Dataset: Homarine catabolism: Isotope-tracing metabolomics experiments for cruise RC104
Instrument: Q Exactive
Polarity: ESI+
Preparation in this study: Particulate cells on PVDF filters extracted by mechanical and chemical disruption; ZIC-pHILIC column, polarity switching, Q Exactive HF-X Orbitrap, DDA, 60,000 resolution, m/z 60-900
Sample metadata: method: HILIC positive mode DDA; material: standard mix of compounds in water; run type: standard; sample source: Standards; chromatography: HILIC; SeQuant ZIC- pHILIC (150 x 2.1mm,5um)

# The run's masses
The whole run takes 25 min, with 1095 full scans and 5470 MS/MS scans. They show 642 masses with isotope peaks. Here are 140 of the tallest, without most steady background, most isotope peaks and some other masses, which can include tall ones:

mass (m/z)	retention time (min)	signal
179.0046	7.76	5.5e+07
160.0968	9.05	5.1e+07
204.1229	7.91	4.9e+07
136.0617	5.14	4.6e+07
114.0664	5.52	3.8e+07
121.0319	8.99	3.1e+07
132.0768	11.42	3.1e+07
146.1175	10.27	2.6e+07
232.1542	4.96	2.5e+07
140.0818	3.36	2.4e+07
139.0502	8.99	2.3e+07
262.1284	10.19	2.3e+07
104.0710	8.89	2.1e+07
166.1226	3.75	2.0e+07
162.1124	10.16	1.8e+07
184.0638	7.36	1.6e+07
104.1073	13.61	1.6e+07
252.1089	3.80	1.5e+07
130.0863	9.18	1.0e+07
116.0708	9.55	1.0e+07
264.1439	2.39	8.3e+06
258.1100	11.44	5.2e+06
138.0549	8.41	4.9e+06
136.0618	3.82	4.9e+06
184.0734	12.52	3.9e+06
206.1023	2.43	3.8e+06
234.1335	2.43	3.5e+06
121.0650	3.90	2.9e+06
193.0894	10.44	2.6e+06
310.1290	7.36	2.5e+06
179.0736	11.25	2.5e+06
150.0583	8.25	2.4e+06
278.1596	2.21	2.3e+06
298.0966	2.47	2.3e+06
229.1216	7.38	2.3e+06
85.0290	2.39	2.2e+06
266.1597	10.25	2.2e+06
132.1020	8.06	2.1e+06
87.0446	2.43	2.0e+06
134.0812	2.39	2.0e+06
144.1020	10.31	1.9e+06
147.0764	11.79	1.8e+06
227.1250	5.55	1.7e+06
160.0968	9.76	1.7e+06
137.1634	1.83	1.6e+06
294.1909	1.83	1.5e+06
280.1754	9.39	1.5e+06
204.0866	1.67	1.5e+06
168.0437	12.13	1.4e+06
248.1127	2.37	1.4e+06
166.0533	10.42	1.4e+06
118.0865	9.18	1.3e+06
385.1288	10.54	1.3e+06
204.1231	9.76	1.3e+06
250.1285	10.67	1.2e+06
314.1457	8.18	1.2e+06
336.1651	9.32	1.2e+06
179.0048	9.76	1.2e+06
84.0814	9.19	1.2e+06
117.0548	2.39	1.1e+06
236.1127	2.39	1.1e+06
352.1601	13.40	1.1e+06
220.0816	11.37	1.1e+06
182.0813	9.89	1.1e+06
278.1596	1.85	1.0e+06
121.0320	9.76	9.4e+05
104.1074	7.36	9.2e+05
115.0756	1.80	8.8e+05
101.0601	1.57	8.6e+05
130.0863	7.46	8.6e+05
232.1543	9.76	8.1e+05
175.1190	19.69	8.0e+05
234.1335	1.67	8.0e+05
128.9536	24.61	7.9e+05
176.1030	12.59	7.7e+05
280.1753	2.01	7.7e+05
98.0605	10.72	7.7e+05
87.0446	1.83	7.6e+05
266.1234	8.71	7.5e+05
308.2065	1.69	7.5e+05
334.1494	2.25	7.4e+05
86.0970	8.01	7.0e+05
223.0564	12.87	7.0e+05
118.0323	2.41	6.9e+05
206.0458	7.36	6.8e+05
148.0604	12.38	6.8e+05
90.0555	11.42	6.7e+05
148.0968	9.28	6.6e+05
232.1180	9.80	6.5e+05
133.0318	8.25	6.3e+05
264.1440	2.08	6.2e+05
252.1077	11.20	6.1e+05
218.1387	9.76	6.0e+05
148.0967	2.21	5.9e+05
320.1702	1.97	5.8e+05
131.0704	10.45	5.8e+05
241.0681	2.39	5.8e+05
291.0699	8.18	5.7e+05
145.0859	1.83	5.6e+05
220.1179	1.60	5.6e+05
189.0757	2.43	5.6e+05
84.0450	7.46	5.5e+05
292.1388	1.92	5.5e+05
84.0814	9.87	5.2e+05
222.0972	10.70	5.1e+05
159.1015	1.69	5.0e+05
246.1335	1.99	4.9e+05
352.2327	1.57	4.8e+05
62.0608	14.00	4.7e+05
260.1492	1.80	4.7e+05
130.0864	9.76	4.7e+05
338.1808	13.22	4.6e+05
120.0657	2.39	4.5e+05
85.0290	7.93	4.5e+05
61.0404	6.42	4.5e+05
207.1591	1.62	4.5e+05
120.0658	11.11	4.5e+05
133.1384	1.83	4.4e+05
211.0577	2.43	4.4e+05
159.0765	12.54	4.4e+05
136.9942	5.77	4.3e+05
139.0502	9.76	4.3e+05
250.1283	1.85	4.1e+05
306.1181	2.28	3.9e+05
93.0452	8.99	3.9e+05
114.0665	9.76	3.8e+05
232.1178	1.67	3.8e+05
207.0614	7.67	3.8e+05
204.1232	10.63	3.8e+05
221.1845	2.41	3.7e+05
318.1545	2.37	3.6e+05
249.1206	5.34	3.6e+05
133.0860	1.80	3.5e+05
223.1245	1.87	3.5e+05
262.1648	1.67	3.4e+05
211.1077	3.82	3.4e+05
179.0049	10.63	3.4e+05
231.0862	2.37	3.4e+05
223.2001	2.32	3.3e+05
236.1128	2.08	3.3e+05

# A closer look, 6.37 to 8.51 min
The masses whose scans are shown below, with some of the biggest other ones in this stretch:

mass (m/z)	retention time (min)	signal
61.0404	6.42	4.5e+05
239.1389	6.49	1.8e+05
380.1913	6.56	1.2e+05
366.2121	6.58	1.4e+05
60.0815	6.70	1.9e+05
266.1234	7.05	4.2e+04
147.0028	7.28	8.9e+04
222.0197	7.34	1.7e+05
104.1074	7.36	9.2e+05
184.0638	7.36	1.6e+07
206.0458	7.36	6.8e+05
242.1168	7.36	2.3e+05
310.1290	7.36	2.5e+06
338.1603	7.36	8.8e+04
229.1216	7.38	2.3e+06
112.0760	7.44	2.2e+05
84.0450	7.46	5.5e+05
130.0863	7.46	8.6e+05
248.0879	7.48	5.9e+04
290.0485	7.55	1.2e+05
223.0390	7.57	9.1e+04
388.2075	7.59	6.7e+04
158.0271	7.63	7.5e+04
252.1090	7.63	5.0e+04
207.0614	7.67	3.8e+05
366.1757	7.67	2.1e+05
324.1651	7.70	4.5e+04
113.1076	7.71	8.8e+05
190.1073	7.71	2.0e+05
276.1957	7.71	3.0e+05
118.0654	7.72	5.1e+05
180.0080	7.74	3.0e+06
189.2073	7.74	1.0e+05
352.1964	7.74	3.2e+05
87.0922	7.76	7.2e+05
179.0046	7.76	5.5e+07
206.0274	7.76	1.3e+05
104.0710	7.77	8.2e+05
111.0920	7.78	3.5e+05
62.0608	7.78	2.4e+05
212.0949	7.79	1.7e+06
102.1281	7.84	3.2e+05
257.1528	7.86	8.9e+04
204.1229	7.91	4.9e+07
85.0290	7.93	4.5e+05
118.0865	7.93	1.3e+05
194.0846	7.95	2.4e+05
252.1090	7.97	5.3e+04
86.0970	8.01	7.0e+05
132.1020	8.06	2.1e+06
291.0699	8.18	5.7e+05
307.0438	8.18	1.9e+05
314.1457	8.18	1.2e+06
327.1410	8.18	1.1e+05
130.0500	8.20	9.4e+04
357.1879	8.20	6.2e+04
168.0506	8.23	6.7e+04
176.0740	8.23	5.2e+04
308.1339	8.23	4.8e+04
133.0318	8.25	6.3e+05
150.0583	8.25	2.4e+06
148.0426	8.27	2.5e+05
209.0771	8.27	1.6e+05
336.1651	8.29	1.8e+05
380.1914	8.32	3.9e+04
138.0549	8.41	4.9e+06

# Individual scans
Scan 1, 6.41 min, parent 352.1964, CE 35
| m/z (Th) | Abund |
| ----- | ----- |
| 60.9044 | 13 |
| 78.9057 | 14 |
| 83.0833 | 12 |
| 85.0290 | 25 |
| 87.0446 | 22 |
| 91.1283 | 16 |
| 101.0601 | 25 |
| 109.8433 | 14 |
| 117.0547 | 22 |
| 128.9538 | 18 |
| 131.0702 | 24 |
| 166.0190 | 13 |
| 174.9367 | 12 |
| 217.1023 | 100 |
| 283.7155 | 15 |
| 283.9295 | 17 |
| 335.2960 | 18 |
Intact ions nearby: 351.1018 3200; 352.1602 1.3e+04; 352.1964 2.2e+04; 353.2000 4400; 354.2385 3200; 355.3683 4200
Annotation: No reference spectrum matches. Formula: undetermined. Small ions: 131.0702 C6H11O3+, 117.0547 C5H9O3+, 101.0601 C5H9O2+, 87.0446 C4H7O2+, 85.0290 C4H5O2+.

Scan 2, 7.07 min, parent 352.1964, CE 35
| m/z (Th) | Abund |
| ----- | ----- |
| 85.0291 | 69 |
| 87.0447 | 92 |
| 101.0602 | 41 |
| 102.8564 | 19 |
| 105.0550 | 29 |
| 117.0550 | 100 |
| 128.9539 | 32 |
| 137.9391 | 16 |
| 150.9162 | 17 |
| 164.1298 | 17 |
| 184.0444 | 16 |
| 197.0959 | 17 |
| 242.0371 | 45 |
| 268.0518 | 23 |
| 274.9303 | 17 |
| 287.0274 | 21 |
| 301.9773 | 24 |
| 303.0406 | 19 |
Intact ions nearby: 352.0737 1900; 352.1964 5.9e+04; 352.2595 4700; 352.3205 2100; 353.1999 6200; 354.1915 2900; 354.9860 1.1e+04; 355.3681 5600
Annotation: Ion formula C15H30NO8+; adduct and structure open. A better scan would help confirm this.
Annotated peaks:
- 85.0291 = C4H5O2+
- 87.0447 = C4H7O2+
- 101.0602 = C5H9O2+
- 105.0550 = C4H9O3+
- 117.0550 = C5H9O3+

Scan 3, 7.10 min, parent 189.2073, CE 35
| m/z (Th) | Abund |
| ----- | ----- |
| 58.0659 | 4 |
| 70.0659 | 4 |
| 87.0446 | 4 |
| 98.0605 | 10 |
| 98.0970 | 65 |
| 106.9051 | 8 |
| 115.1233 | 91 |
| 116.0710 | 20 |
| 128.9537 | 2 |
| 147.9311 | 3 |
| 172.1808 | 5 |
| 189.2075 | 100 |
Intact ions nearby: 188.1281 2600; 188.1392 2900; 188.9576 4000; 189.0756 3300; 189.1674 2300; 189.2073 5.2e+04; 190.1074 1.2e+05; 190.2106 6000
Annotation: Tentatively NCCCNCCCNCCCN or a related isomer (C9H24N4, [M+H]+). Class: Organonitrogen compounds.
Chance of each structure for C9H24N4 [M+H]+:
- NCCCNCCCNCCCN: 0.46
- other: 0.54
Annotated peaks:
- 58.0659 = C3H8N+
- 70.0659 = C4H8N+
- 98.0970 = C6H12N+
- 115.1233 = C6H15N2+ (loss of C3H10N2)
- 172.1808 = C9H22N3+ (loss of NH3)
- 189.2075 = C9H25N4+ precursor

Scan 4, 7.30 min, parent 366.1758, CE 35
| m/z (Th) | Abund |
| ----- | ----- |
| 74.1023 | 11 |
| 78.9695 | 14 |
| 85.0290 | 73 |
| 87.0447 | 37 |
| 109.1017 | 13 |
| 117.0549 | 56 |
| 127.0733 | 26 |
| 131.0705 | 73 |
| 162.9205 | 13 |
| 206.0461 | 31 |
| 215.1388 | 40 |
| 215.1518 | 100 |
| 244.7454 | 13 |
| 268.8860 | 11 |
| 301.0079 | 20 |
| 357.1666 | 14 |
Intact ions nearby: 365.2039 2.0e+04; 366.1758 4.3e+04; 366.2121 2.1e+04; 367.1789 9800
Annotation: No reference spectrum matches. Formula candidates: C15H28NO9+ 0.71. Assuming C15H28NO9+: assigned product ions: 131.0705 C6H11O3+, 117.0549 C5H9O3+, 109.1017 C8H13+, 87.0447 C4H7O2+, 85.0290 C4H5O2+.

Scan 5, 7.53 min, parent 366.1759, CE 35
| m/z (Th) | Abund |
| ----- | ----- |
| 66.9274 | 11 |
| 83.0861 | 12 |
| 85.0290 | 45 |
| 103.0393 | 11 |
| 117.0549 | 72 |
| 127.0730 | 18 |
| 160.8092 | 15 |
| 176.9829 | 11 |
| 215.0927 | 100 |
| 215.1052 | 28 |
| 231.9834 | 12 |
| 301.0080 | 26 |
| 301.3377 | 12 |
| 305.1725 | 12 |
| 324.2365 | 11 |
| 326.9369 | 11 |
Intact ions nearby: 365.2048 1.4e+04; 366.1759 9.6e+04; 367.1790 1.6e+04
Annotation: Tentative composition C15H28NO9+.
Chance of each structure for C15H24O9 [M+NH4]+:
- O=C(O)CCCC1OC(CCCC(=O)O)OC(CCCC(=O)O)O1: 0.29
- other: 0.71
Annotated peaks:
- 83.0861 = C6H11+
- 85.0290 = C4H5O2+
- 103.0393 = C4H7O3+
- 117.0549 = C5H9O3+
- 215.0927 = C10H15O5+

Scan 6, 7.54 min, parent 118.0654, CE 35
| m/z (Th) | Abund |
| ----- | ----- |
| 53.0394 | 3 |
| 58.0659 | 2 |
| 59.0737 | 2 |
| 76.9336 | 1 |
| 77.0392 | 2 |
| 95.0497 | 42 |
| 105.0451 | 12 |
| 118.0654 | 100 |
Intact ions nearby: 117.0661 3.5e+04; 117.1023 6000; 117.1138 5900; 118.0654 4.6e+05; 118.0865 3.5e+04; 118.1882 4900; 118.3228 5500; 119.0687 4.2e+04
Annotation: Tentative composition C8H8N+.

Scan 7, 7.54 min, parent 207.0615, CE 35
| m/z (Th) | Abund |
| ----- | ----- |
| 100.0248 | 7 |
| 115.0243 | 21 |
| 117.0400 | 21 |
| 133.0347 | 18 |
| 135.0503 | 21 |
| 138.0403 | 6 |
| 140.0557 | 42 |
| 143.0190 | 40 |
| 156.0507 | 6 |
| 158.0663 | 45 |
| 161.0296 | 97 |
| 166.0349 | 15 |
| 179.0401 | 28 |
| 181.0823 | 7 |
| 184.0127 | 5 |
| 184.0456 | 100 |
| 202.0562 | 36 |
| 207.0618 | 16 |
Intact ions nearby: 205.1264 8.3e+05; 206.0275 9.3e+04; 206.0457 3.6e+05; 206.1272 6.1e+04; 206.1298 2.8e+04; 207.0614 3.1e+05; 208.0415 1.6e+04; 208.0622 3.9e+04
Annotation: Probably not a sample metabolite as such: magnesium adduct ion, MgC8H11N2O3+.

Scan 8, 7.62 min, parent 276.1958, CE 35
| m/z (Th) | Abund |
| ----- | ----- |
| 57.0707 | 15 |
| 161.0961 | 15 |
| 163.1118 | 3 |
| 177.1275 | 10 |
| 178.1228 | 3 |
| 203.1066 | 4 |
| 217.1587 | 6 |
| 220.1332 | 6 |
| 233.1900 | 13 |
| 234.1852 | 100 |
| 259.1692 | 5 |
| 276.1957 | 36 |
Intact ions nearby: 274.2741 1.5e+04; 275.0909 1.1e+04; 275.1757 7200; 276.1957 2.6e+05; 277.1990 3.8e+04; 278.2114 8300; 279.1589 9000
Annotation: Ion formula C17H26NO2+; adduct and structure open.
Chance of each structure for C17H25NO2 [M+H]+:
- CC(C)(C)c1cc(C2CC(=O)N2)cc(C(C)(C)C)c1O (in silico): 0.10
- 3-(3,5-ditert-butyl-2-hydroxyphenyl)prop-2-enamide, CC(C)(C)c1cc(C=CC(N)=O)c(O)c(C(C)(C)C)c1: 0.03
- other: 0.87
Annotated peaks:
- 57.0707 = C4H9+
- 161.0961 = C11H13O+
- 177.1275 = C12H17O+ (loss of C5H9NO)
- 203.1066 = C13H15O2+ (loss of C4H11N)
- 217.1587 = C15H21O+ (loss of C2H5NO)
- 220.1332 = C13H18NO2+ (loss of C4H8)
- 233.1900 = C16H25O+ (loss of HNCO)
- 234.1852 = C15H24NO+ (loss of C2H2O)
- 259.1692 = C17H23O2+ (loss of NH3)
- 276.1957 = C17H26NO2+ precursor

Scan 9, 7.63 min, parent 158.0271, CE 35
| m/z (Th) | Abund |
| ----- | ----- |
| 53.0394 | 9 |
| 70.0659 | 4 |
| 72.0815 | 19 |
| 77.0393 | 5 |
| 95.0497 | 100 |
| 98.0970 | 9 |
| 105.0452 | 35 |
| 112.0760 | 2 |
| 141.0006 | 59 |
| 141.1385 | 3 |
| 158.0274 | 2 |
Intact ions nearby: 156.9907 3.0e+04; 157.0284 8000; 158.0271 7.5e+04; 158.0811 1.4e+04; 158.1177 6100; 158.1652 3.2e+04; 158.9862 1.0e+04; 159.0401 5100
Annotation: Ion formula C6H8NO2S+; adduct and structure open.
Annotated peaks:
- 53.0394 = C4H5+
- 70.0659 = C4H8N+ (loss of C2O2S)
- 77.0393 = C6H5+ (loss of H3NO2S)
- 95.0497 = C6H7O+ (loss of HNOS)
- 141.0006 = C6H5O2S+ (loss of NH3)
- 158.0274 = C6H8NO2S+ precursor

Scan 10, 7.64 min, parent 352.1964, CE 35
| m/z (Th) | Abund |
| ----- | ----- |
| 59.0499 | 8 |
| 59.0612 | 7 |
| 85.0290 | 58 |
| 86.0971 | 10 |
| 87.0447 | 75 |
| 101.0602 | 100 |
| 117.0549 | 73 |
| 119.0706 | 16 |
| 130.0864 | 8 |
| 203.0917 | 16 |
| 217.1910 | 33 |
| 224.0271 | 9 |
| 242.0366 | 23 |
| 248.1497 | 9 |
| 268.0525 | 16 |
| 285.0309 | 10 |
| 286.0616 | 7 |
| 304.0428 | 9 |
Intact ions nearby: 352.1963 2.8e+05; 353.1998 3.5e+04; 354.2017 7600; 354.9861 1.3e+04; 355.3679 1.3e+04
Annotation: Tentative composition C15H30NO8+.
Annotated peaks:
- 59.0499 = C3H7O+
- 85.0290 = C4H5O2+
- 87.0447 = C4H7O2+
- 101.0602 = C5H9O2+
- 117.0549 = C5H9O3+
- 119.0706 = C5H11O3+
- 203.0917 = C9H15O5+
- 248.1497 = C11H22NO5+

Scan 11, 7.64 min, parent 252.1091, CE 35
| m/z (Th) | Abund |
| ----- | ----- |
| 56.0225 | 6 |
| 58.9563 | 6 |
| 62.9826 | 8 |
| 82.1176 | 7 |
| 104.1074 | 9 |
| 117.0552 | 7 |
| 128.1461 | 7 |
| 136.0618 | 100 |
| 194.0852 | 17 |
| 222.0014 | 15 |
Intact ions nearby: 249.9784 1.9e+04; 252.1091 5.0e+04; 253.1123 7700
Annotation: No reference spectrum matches. Formula: undetermined. Small ions: 136.0618 C5H6N5+, 117.0552 C5H9O3+, 104.1074 C5H14NO+. Possible markers: 136.0618 (protonated adenine).

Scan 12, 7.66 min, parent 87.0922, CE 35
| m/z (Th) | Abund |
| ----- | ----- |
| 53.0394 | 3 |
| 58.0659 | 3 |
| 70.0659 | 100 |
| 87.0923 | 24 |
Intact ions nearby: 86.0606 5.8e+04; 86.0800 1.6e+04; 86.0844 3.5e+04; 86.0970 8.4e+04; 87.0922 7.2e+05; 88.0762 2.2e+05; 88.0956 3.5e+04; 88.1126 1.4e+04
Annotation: Likely formula C4H10N2 ([M+H]+, ion C4H11N2+).
Chance of each structure for C4H10N2 [M+H]+:
- 2-methylprop-1-ene-1,1-diamine, CC(C)=C(N)N: 0.11
- 1-imino-2-methylpropan-2-amine, CC(C)(N)C=N: 0.04
- but-3-ene-1,1-diamine, C=CCC(N)N: 0.04
- 2-(methylideneamino)propan-2-amine, C=NC(C)(C)N: 0.04
- pyrrolidin-3-amine, NC1CCNC1: 0.03
- other: 0.74
Annotated peaks:
- 70.0659 = C4H8N+ (loss of NH3)
- 87.0923 = C4H11N2+ precursor

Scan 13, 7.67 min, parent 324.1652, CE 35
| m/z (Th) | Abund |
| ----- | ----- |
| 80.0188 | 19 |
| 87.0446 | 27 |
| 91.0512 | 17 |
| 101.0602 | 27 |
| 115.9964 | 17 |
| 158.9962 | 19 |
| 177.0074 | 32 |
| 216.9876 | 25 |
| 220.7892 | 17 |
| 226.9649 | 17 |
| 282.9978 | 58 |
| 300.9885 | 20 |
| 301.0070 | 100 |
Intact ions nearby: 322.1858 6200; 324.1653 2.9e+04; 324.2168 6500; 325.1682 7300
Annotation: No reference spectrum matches. Formula: undetermined. Small ions: 101.0602 C5H9O2+, 87.0446 C4H7O2+.

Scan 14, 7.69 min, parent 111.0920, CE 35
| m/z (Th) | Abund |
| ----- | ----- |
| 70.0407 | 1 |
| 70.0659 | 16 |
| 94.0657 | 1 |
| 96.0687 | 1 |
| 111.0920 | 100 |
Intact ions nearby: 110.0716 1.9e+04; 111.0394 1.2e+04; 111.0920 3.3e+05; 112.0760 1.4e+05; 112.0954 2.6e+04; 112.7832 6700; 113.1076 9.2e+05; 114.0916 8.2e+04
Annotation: Ion formula C6H11N2+; adduct and structure open.
Annotated peaks:
- 70.0659 = C4H8N+ (loss of C2H3N)
- 111.0920 = C6H11N2+ precursor

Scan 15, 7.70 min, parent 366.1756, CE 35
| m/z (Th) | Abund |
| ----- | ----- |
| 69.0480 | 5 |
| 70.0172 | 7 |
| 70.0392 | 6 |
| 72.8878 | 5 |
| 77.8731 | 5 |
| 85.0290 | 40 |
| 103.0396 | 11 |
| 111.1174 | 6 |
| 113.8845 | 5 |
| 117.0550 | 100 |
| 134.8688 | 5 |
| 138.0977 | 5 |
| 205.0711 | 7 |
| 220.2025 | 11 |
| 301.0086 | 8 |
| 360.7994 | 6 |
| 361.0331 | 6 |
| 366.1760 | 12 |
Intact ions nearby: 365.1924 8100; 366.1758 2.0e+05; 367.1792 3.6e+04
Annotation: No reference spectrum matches. Formula candidates: C15H28NO9+ 0.66. Assuming C15H28NO9+: assigned ions: 205.0711 C8H13O6+, 117.0550 C5H9O3+, 111.1174 C8H15+, 103.0396 C4H7O3+, 85.0290 C4H5O2+.

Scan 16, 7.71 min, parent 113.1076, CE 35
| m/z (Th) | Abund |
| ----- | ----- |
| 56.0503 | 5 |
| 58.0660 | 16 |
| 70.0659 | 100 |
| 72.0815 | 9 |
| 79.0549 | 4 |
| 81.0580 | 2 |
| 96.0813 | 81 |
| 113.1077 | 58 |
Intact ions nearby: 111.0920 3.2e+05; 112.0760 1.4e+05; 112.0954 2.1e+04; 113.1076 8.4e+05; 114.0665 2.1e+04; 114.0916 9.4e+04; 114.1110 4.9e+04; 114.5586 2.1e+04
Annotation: Likely formula C6H12N2 ([M+H]+, ion C6H13N2+).
Annotated peaks:
- 56.0503 = C3H6N+ (loss of C3H7N)
- 58.0660 = C3H8N+ (loss of C3H5N)
- 70.0659 = C4H8N+ (loss of C2H5N)
- 72.0815 = C4H10N+ (loss of C2H3N)
- 96.0813 = C6H10N+ (loss of NH3)
- 113.1077 = C6H13N2+ precursor

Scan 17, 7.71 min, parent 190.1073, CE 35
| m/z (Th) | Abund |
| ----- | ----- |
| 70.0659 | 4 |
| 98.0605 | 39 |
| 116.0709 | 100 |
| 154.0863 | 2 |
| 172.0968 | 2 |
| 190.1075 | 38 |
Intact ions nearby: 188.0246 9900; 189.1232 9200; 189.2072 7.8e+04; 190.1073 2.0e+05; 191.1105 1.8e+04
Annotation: Ion formula C8H16NO4+; adduct and structure open.
Annotated peaks:
- 98.0605 = C5H8NO+ (loss of C3H8O3)
- 116.0709 = C5H10NO2+ (loss of C3H6O2)
- 190.1075 = C8H16NO4+ precursor

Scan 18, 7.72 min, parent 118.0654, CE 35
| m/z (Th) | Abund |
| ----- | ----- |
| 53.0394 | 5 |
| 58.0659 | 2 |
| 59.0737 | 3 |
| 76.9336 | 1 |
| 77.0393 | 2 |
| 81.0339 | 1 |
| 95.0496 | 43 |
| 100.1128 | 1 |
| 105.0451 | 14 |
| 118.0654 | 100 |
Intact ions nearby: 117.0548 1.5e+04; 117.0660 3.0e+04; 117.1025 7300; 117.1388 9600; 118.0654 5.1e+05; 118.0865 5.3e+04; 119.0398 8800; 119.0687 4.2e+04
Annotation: Tentative composition C8H8N+.

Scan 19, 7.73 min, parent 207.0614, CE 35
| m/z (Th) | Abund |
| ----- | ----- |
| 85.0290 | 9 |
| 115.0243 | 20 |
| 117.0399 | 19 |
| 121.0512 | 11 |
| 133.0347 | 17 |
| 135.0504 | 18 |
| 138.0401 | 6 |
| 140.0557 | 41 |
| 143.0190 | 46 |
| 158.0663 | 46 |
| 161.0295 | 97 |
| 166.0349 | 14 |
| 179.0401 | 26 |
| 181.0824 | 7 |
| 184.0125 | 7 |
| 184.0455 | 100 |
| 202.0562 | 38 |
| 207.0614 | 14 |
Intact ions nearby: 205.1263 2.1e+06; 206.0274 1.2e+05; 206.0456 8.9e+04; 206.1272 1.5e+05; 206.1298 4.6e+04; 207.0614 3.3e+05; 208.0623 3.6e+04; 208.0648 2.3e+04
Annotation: Probably not a sample metabolite as such: magnesium adduct ion, MgC8H11N2O3+.

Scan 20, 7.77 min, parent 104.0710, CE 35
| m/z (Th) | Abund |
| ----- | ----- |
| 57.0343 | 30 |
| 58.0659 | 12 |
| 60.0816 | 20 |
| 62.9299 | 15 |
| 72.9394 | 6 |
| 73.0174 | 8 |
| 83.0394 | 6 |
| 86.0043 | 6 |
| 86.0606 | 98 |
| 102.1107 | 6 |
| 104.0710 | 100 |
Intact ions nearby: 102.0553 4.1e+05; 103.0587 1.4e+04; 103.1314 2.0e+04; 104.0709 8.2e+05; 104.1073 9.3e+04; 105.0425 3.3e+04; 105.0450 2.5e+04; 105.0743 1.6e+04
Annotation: [M+H]+ of C4H9NO2, probably 3-aminoisobutanoic acid, CC(CN)C(=O)O.
Chance of each structure for C4H9NO2 [M+H]+:
- 3-aminoisobutanoic acid, CC(CN)C(=O)O: 0.77
- other: 0.23
Annotated peaks:
- 57.0343 = C3H5O+ (loss of CH5NO)
- 58.0659 = C3H8N+ (loss of CH2O2)
- 60.0816 = C3H10N+ (loss of CO2)
- 86.0606 = C4H8NO+ (loss of H2O)
- 104.0710 = C4H10NO2+ precursor

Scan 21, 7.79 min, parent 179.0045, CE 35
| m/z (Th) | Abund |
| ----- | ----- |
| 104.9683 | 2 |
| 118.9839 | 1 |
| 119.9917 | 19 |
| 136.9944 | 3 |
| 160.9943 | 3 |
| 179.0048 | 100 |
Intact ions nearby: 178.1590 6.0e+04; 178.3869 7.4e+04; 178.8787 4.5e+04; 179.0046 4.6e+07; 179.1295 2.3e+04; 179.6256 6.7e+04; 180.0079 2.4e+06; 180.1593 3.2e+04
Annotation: Putatively Arsenobetaine (C5H11AsO2, [M+H]+): C[As+](C)(C)CC(=O)[O-]

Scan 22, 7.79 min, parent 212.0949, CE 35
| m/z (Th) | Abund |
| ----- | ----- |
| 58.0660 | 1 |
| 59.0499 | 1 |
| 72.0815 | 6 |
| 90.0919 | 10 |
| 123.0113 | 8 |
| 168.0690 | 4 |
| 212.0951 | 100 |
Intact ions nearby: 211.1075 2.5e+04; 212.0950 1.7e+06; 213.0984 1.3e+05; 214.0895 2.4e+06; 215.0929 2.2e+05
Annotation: Ion formula C7H18NO4S+; adduct and structure open.
Annotated peaks:
- 58.0660 = C3H8N+
- 59.0499 = C3H7O+
- 72.0815 = C4H10N+
- 90.0919 = C4H12NO+
- 123.0113 = C3H7O3S+ (loss of C4H11NO)
- 168.0690 = C5H14NO3S+ (loss of C2H4O)
- 212.0951 = C7H18NO4S+ precursor

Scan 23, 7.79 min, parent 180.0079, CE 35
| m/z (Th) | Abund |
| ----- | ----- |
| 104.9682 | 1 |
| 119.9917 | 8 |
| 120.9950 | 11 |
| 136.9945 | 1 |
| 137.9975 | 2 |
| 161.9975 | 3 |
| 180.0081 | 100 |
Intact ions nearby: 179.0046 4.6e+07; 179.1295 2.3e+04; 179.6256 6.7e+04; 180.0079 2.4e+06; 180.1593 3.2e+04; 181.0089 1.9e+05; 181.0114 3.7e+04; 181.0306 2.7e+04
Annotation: Probably not a sample metabolite as such: iron adduct ion, FeC4H12O4+.

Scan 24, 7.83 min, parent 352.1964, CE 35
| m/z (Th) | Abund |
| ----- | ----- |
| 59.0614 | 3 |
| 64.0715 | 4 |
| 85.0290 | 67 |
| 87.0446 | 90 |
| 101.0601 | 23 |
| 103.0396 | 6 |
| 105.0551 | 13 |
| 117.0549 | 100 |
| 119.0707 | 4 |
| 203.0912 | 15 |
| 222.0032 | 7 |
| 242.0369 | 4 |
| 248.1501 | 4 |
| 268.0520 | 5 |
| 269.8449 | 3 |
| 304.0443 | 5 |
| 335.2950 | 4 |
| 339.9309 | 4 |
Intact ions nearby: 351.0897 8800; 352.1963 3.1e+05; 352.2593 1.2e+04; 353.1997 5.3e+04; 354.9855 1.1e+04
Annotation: Likely formula C15H26O8 ([M+NH4]+, ion C15H30NO8+).
Annotated peaks:
- 85.0290 = C4H5O2+
- 87.0446 = C4H7O2+
- 101.0601 = C5H9O2+
- 103.0396 = C4H7O3+
- 105.0551 = C4H9O3+
- 117.0549 = C5H9O3+
- 203.0912 = C9H15O5+
- 248.1501 = C11H22NO5+

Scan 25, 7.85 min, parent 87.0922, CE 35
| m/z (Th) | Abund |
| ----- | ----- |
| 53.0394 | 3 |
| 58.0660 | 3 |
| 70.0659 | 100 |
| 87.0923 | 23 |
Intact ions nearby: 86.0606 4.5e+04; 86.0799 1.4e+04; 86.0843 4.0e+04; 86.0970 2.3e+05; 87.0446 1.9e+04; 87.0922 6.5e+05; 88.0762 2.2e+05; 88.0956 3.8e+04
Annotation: Likely formula C4H10N2 ([M+H]+, ion C4H11N2+).
Chance of each structure for C4H10N2 [M+H]+:
- 2-methylprop-1-ene-1,1-diamine, CC(C)=C(N)N: 0.11
- 1-imino-2-methylpropan-2-amine, CC(C)(N)C=N: 0.04
- but-3-ene-1,1-diamine, C=CCC(N)N: 0.04
- 2-(methylideneamino)propan-2-amine, C=NC(C)(C)N: 0.04
- pyrrolidin-3-amine, NC1CCNC1: 0.03
- other: 0.74
Annotated peaks:
- 70.0659 = C4H8N+ (loss of NH3)
- 87.0923 = C4H11N2+ precursor

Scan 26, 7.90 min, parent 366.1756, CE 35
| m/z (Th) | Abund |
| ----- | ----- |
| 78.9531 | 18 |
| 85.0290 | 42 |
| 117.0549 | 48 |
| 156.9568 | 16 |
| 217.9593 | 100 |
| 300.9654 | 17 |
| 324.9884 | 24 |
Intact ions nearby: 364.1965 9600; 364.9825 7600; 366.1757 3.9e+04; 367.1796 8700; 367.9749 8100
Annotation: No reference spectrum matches. Formula: undetermined. Small ions: 117.0549 C5H9O3+, 85.0290 C4H5O2+.

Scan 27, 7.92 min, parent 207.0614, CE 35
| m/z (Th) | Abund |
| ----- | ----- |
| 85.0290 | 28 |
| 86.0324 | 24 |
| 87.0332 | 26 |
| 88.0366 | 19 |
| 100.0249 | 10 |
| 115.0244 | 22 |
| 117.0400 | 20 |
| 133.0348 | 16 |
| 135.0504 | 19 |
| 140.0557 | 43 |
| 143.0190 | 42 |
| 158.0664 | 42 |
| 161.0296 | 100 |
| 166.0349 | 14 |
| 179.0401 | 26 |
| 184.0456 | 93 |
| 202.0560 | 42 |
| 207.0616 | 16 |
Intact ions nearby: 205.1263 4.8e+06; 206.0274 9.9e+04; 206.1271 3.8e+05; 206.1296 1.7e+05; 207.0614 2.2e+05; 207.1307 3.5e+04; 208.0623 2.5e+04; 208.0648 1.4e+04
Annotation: Probably not a sample metabolite as such: magnesium adduct ion, MgC8H11N2O3+.

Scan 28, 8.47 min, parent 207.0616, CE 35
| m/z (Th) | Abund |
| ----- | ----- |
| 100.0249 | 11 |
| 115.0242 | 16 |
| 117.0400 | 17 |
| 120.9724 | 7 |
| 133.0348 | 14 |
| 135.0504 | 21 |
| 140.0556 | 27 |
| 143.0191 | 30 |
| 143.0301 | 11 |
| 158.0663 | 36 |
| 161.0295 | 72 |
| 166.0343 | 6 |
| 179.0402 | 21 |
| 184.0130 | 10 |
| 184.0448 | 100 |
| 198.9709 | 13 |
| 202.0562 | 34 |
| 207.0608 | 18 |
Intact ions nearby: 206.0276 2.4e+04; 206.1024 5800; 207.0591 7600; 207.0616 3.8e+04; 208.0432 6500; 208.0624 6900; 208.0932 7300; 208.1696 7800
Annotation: Probably not a sample metabolite as such: magnesium adduct ion, MgC8H11N2O3+.

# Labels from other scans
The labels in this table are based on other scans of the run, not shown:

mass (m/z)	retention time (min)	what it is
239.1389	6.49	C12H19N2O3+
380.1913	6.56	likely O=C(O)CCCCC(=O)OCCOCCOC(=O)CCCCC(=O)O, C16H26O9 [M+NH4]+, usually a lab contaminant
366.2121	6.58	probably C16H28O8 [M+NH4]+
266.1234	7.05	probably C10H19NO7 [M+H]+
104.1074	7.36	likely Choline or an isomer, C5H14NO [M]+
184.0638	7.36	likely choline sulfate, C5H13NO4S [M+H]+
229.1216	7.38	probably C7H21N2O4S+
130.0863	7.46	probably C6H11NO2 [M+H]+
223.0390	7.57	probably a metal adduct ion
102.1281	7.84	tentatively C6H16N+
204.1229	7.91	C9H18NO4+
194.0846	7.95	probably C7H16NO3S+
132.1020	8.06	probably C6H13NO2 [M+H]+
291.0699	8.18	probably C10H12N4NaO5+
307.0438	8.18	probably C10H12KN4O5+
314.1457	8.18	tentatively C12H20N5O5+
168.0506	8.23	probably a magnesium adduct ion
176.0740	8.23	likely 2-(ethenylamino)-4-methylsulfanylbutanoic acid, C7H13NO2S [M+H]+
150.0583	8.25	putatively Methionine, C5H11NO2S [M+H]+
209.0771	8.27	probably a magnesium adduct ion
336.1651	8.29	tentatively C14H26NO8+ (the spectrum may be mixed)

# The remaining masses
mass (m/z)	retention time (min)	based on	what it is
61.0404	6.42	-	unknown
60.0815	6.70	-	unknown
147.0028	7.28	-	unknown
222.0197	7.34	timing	probably [M+K]+ of the molecule that gives 184.0638 (likely choline sulfate)
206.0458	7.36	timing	probably [M+Na]+ of the molecule that gives 184.0638 (likely choline sulfate)
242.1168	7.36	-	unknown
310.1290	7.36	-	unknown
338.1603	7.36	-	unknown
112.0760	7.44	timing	probably [M+H-H2O]+ of the molecule that gives 130.0863 (C6H11NO2)
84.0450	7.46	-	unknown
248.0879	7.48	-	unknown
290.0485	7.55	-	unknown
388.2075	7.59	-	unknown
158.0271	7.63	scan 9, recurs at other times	C6H8NO2S+ (perhaps background, or a peak's tail)
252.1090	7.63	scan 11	unknown
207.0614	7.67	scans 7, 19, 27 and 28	probably a magnesium adduct ion
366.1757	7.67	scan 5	tentatively C15H28NO9+
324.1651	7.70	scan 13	unknown
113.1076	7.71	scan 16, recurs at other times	probably C6H12N2 [M+H]+ (perhaps background, or a peak's tail)
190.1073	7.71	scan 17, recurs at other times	C8H16NO4+ (perhaps background, or a peak's tail)
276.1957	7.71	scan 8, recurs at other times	C17H26NO2+ (perhaps background, or a peak's tail)
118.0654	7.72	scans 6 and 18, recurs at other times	tentatively C8H8N+ (perhaps background, or a peak's tail)
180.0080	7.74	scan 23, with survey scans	probably an isotope peak of 179.0046
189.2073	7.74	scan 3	tentatively NCCCNCCCNCCCN or an isomer, C9H24N4 [M+H]+, usually a lab contaminant
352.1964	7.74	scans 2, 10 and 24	probably C15H26O8 [M+NH4]+
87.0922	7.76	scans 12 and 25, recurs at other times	probably C4H10N2 [M+H]+ (perhaps background, or a peak's tail)
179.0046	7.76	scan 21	putatively Arsenobetaine, C5H11AsO2 [M+H]+
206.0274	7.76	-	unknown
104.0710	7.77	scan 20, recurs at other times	likely 3-aminoisobutanoic acid, C4H9NO2 [M+H]+ (perhaps background, or a peak's tail)
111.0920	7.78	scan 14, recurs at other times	C6H11N2+ (perhaps background, or a peak's tail)
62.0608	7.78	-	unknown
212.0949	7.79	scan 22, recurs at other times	C7H18NO4S+ (perhaps background, or a peak's tail)
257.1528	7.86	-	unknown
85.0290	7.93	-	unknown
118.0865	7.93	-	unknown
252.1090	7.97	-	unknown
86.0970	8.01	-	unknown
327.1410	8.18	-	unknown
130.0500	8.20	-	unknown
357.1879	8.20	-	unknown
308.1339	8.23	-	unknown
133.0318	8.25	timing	probably [M+H-NH3]+ of the molecule that gives 150.0583 (putatively Methionine)
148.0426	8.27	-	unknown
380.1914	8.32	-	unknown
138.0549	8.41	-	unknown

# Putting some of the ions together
- At 7.36 min, 3 masses probably come from one molecule, likely choline sulfate (C5H13NO4S): 184.0638 [M+H]+, 206.0458 [M+Na]+ and 222.0197 [M+K]+.
- At 7.46 min, 2 masses probably come from one molecule, C6H11NO2: 130.0863 [M+H]+ and 112.0760 [M+H-H2O]+.
- At 8.25 min, 2 masses probably come from one molecule, putatively Methionine (C5H11NO2S): 150.0583 [M+H]+ and 133.0318 [M+H-NH3]+.